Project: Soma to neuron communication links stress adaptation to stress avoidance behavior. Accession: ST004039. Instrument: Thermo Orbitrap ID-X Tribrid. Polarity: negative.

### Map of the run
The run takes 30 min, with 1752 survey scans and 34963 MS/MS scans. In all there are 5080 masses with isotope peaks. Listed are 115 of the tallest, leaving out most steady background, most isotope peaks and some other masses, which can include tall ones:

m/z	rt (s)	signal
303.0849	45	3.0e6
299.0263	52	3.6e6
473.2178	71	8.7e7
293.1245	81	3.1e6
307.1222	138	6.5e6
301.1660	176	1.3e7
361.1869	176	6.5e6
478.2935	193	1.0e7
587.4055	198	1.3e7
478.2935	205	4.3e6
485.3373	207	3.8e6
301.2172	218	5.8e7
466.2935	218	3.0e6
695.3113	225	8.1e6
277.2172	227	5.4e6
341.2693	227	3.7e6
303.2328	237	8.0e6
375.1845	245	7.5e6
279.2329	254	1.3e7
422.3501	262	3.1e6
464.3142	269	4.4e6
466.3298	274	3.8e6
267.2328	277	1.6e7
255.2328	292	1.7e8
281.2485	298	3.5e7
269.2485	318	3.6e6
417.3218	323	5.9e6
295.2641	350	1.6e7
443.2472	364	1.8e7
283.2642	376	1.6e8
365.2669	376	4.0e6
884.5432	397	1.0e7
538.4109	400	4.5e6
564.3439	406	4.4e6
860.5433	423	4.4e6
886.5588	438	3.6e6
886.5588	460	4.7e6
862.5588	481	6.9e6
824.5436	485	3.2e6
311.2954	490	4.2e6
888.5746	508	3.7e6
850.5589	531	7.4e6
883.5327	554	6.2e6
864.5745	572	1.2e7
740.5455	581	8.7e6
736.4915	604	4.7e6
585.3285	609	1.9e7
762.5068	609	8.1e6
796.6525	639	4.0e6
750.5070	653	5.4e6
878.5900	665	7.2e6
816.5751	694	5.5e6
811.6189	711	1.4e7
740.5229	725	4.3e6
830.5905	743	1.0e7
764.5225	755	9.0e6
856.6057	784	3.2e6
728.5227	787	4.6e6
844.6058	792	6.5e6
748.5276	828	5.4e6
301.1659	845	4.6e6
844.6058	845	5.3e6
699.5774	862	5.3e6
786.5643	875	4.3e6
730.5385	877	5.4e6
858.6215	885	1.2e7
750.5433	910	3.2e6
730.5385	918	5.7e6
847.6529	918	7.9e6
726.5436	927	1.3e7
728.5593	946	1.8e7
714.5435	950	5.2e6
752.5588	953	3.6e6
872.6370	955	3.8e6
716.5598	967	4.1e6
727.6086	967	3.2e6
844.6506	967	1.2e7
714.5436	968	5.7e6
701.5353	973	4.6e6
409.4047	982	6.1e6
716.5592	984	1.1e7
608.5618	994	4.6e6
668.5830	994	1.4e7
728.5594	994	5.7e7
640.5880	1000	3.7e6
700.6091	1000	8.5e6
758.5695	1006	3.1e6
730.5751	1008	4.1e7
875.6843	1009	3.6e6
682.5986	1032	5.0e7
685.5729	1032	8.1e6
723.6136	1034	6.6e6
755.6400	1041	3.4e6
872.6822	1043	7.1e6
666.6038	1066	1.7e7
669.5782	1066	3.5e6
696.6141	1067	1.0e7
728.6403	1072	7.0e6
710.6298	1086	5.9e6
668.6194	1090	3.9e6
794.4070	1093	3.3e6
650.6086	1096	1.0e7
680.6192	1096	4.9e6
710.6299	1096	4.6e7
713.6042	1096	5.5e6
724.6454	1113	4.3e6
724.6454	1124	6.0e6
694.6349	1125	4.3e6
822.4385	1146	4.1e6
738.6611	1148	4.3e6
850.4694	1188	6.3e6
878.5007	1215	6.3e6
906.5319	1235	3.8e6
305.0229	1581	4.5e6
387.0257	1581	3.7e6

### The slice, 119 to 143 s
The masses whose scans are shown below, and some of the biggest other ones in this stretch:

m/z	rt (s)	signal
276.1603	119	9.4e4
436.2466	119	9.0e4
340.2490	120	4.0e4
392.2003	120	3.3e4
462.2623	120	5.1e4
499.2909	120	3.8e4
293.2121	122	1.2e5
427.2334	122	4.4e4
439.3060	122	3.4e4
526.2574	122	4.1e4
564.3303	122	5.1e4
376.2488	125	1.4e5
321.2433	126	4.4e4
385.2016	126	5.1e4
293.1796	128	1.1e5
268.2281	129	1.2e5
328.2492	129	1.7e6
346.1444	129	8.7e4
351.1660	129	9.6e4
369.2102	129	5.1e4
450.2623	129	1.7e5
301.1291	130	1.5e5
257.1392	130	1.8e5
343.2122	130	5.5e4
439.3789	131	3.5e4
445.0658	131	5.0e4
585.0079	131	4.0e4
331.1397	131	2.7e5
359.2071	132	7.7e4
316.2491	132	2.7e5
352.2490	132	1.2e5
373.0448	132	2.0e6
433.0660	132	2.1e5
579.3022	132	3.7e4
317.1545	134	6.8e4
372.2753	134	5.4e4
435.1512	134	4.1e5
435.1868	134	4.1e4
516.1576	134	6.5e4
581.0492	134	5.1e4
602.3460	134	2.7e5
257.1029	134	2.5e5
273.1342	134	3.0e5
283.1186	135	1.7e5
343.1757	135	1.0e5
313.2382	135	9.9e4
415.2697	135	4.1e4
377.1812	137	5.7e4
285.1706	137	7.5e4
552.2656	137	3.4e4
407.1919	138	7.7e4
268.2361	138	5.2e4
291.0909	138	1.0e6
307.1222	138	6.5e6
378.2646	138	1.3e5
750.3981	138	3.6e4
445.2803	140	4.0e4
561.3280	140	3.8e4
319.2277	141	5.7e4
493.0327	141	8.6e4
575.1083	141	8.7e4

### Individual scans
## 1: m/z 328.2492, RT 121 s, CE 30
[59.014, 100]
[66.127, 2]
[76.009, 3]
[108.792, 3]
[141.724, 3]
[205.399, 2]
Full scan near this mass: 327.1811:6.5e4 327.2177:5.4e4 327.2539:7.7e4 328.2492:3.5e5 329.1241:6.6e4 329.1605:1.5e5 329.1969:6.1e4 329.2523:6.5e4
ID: Ion formula probably C18H34NO4-. A better scan would help confirm this. (p = 0.89).
Assigned peaks:
- 59.014 C2H3O2-

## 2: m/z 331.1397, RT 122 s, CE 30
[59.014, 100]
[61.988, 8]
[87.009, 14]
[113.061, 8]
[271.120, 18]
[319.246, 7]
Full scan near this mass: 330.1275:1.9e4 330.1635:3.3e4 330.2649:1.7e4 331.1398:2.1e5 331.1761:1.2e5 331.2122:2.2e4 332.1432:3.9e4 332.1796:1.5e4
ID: The ion is C15H23O8-. (p = 0.99).
Assigned peaks:
- 113.061 C6H9O2-
- 87.009 C3H3O3-
- 59.014 C2H3O2-

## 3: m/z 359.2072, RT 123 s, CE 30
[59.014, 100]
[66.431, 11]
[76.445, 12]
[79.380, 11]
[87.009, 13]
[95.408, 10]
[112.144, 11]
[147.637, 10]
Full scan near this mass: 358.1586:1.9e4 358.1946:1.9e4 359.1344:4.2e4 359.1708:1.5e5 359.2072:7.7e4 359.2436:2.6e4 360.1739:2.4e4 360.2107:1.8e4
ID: The ion is C18H31O7-. (p = 0.92) The spectrum may be mixed.
Assigned peaks:
- 87.009 C3H3O3-
- 59.014 C2H3O2-

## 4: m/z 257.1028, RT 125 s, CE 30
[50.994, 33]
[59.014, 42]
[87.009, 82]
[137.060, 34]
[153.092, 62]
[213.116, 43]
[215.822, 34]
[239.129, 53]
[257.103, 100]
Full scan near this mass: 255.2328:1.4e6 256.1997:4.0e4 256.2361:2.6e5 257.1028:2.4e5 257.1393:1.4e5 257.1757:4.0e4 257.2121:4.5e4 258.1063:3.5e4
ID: The ion is C12H17O6-. (p = 0.97).
Assigned peaks:
- 257.103 C12H17O6- precursor
- 153.092 C9H13O2- (loss of C3H4O4)
- 137.060 C8H9O2- (loss of C4H8O4)
- 87.009 C3H3O3- (loss of C9H14O3)
- 59.014 C2H3O2- (loss of C10H14O4)

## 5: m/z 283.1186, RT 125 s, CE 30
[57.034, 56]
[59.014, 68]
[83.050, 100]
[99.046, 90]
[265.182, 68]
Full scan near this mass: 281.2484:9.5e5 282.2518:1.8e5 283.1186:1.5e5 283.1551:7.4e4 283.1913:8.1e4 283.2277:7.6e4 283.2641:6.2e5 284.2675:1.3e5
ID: The ion is C14H19O6-. (p = 0.95).
Assigned peaks:
- 99.046 C5H7O2- (loss of C9H12O4)
- 83.050 C5H7O-
- 59.014 C2H3O2-
- 57.034 C3H5O-

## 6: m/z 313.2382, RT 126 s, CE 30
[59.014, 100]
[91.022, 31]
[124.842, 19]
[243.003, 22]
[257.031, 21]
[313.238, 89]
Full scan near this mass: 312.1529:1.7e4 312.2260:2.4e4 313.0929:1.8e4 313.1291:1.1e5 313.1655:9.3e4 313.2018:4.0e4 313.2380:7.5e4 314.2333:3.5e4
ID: The ion is C18H33O4-. (p = 0.94).
Assigned peaks:
- 313.238 C18H33O4- precursor
- 59.014 C2H3O2-

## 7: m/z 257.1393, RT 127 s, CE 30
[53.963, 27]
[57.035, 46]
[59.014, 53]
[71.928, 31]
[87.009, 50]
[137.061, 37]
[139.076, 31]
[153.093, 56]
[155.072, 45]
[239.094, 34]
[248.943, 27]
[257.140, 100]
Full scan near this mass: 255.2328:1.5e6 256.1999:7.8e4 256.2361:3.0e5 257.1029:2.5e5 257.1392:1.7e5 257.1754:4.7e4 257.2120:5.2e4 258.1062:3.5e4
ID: The ion is C13H21O5-. (p = 0.98).
Assigned peaks:
- 257.140 C13H21O5- precursor
- 155.072 C8H11O3- (loss of C5H10O2)
- 153.093 C9H13O2- (loss of C4H8O3)
- 139.076 C8H11O2- (loss of C5H10O3)
- 137.061 C8H9O2- (loss of C5H12O3)
- 87.009 C3H3O3- (loss of C10H18O2)
- 59.014 C2H3O2- (loss of C11H18O3)
- 57.035 C3H5O-

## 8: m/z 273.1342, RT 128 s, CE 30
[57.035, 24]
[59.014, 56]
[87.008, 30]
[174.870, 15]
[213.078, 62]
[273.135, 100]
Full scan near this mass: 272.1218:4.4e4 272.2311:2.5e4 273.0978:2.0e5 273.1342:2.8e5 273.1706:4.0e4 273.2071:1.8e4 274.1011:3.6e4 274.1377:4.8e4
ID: The ion is C13H21O6-. (p = 1.00).
Assigned peaks:
- 273.135 C13H21O6- precursor
- 213.078 C10H13O5- (loss of C3H8O)
- 87.008 C3H3O3- (loss of C10H18O3)
- 59.014 C2H3O2-
- 57.035 C3H5O-

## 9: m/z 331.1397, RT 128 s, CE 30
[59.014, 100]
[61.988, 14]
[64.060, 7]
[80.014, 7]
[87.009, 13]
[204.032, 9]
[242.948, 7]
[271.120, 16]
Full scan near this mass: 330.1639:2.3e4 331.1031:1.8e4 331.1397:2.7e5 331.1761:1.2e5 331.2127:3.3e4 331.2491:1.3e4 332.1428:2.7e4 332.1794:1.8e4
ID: The ion is C15H23O8-. (p = 0.99).
Assigned peaks:
- 271.120 C13H19O6- (loss of C2H4O2)
- 87.009 C3H3O3-
- 59.014 C2H3O2-

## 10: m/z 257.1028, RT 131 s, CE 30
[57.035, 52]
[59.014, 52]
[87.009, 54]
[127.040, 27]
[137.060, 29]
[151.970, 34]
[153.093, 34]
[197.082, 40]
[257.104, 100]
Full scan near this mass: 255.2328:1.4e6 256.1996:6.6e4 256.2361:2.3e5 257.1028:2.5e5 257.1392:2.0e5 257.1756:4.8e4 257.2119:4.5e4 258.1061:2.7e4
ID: The ion is C12H17O6-. (p = 0.99).
Assigned peaks:
- 257.104 C12H17O6- precursor
- 197.082 C10H13O4- (loss of C2H4O2)
- 153.093 C9H13O2- (loss of C3H4O4)
- 137.060 C8H9O2- (loss of C4H8O4)
- 127.040 C6H7O3- (loss of C6H10O3)
- 87.009 C3H3O3- (loss of C9H14O3)
- 59.014 C2H3O2- (loss of C10H14O4)
- 57.035 C3H5O-

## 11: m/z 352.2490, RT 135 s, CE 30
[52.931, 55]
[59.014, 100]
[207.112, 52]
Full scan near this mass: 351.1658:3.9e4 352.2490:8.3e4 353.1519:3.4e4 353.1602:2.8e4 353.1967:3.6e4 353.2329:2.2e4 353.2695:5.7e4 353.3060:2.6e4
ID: Ion formula probably C20H34NO4-.

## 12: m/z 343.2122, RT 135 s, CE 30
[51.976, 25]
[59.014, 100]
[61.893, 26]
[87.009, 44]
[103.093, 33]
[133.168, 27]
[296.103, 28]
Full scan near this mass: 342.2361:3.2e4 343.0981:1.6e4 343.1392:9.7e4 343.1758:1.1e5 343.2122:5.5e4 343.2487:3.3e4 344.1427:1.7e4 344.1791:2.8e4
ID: Ion formula probably C18H31O6-. (p = 0.78) The spectrum may be mixed.
Assigned peaks:
- 87.009 C3H3O3-
- 59.014 C2H3O2-

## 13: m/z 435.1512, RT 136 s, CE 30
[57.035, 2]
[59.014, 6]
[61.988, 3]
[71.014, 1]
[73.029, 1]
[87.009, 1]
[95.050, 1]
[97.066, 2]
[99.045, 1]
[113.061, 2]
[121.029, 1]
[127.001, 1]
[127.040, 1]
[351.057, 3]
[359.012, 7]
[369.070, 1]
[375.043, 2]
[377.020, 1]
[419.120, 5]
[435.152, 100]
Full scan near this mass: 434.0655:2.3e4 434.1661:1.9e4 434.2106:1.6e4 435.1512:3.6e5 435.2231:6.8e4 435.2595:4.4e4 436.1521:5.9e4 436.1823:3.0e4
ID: Not annotated.

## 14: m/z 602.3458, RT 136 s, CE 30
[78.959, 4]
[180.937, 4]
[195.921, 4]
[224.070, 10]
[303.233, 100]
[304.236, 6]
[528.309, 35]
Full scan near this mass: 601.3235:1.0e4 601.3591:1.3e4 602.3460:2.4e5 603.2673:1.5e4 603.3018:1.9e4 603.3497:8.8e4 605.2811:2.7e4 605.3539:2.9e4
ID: Ion formula probably C30H53NO9P-. (p = 0.82). Class: Glycerophospholipids.
Assigned peaks:
- 528.309 C27H47NO7P- (loss of C3H6O2)
- 303.233 C20H31O2-
- 224.070 C7H15NO5P-
- 78.959 O3P-

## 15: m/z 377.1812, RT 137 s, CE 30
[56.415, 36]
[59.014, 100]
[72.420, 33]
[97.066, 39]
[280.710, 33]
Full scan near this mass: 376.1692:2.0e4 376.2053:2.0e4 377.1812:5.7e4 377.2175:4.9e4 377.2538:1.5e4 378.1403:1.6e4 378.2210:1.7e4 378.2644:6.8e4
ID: The ion is C17H29O9-. (p = 0.94) The spectrum may be mixed.
Assigned peaks:
- 97.066 C6H9O-
- 59.014 C2H3O2-

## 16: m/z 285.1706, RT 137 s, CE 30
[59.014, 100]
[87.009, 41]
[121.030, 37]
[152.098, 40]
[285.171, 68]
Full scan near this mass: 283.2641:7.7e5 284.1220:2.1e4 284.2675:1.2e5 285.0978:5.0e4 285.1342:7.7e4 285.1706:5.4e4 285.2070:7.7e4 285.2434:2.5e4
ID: Ion formula probably C15H25O5-. (p = 0.54) The spectrum may be mixed.
Assigned peaks:
- 285.171 C15H25O5- precursor
- 121.030 C7H5O2-
- 87.009 C3H3O3- (loss of C12H22O2)
- 59.014 C2H3O2-

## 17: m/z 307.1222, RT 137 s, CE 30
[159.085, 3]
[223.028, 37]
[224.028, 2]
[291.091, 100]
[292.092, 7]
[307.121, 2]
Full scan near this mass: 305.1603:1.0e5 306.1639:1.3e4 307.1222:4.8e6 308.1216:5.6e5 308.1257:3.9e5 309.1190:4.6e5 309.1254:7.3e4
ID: Formula candidates: C13H23O6S-, score 0.45.

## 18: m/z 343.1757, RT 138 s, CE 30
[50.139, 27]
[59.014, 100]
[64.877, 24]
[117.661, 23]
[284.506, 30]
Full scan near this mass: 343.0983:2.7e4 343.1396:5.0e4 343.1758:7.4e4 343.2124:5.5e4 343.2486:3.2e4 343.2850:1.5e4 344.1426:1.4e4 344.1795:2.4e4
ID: The ion is C17H27O7-. A better scan would help confirm this. The spectrum may be mixed.

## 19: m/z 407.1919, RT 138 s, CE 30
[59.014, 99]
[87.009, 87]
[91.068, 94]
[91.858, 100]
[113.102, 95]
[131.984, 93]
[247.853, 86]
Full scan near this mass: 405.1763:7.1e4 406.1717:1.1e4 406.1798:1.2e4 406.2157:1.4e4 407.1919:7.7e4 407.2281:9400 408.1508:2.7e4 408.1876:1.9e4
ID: The ion is C18H31O10-. A better scan would help confirm this. Some main peaks are unassigned, so the spectrum may be mixed.

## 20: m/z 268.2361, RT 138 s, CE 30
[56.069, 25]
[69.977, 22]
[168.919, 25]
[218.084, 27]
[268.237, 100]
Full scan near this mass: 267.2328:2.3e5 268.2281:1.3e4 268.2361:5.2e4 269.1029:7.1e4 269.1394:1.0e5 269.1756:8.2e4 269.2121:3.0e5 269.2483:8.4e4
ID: Ion formula probably C17H31O2-. What was isolated is the M+1 isotope of that ion.

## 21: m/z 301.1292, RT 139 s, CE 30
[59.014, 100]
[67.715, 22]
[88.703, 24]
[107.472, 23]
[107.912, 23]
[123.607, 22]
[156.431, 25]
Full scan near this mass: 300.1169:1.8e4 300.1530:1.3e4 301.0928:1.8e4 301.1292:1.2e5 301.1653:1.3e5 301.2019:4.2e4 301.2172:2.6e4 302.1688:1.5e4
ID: The ion is C14H21O7-. A better scan would help confirm this. The spectrum may be mixed.

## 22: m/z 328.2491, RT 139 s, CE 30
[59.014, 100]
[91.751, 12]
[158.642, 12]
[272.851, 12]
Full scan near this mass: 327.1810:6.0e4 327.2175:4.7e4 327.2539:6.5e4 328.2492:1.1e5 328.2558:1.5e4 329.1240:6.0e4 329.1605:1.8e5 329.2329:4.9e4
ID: Ion formula probably C18H34NO4-. A better scan would help confirm this. (p = 0.88).
Assigned peaks:
- 59.014 C2H3O2-

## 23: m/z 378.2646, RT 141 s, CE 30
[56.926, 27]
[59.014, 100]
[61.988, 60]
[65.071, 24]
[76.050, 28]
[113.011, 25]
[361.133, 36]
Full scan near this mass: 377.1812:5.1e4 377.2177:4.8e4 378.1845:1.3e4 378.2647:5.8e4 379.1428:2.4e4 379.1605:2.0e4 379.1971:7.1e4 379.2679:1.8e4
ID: Ion formula probably C22H36NO4-. A better scan would help confirm this. (p = 0.82).
Assigned peaks:
- 59.014 C2H3O2-

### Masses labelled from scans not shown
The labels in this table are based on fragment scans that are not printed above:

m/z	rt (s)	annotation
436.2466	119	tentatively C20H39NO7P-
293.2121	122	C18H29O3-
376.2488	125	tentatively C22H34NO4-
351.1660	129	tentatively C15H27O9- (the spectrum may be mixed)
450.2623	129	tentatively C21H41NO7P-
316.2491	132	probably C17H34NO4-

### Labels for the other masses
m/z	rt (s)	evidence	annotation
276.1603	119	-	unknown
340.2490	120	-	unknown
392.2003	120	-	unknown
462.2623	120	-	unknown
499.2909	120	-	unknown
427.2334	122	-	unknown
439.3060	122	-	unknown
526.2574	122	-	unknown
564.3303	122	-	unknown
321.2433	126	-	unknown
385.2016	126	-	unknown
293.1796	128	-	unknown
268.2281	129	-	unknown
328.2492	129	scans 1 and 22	tentatively C18H34NO4-
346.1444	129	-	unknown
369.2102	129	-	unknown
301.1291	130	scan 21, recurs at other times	probably C14H21O7- (the spectrum may be mixed) (perhaps background, or a peak's tail)
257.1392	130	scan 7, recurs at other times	C13H21O5- (perhaps background, or a peak's tail)
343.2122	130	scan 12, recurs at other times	tentatively C18H31O6- (the spectrum may be mixed) (perhaps background, or a peak's tail)
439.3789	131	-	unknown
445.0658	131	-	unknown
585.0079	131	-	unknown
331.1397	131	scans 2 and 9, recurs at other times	C15H23O8- (perhaps background, or a peak's tail)
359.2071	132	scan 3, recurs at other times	C18H31O7- (the spectrum may be mixed) (perhaps background, or a peak's tail)
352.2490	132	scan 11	tentatively C20H34NO4-
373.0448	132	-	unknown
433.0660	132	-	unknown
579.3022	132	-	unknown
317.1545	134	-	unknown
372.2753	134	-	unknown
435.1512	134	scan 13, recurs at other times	unknown (perhaps background, or a peak's tail)
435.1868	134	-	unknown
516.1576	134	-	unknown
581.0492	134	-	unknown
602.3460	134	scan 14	tentatively C30H53NO9P-
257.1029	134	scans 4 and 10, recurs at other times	C12H17O6- (perhaps background, or a peak's tail)
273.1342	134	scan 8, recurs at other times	C13H21O6- (perhaps background, or a peak's tail)
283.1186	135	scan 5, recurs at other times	C14H19O6- (perhaps background, or a peak's tail)
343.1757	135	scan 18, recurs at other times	probably C17H27O7- (the spectrum may be mixed) (perhaps background, or a peak's tail)
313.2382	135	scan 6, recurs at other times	C18H33O4- (perhaps background, or a peak's tail)
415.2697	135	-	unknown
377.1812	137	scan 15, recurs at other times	C17H29O9- (the spectrum may be mixed) (perhaps background, or a peak's tail)
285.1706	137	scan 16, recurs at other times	tentatively C15H25O5- (the spectrum may be mixed) (perhaps background, or a peak's tail)
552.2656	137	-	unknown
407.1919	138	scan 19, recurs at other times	probably C18H31O10- (the spectrum may be mixed) (perhaps background, or a peak's tail)
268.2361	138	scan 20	perhaps an isotope peak of C17H31O2-
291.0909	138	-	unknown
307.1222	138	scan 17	unknown
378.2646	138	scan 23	tentatively C22H36NO4-
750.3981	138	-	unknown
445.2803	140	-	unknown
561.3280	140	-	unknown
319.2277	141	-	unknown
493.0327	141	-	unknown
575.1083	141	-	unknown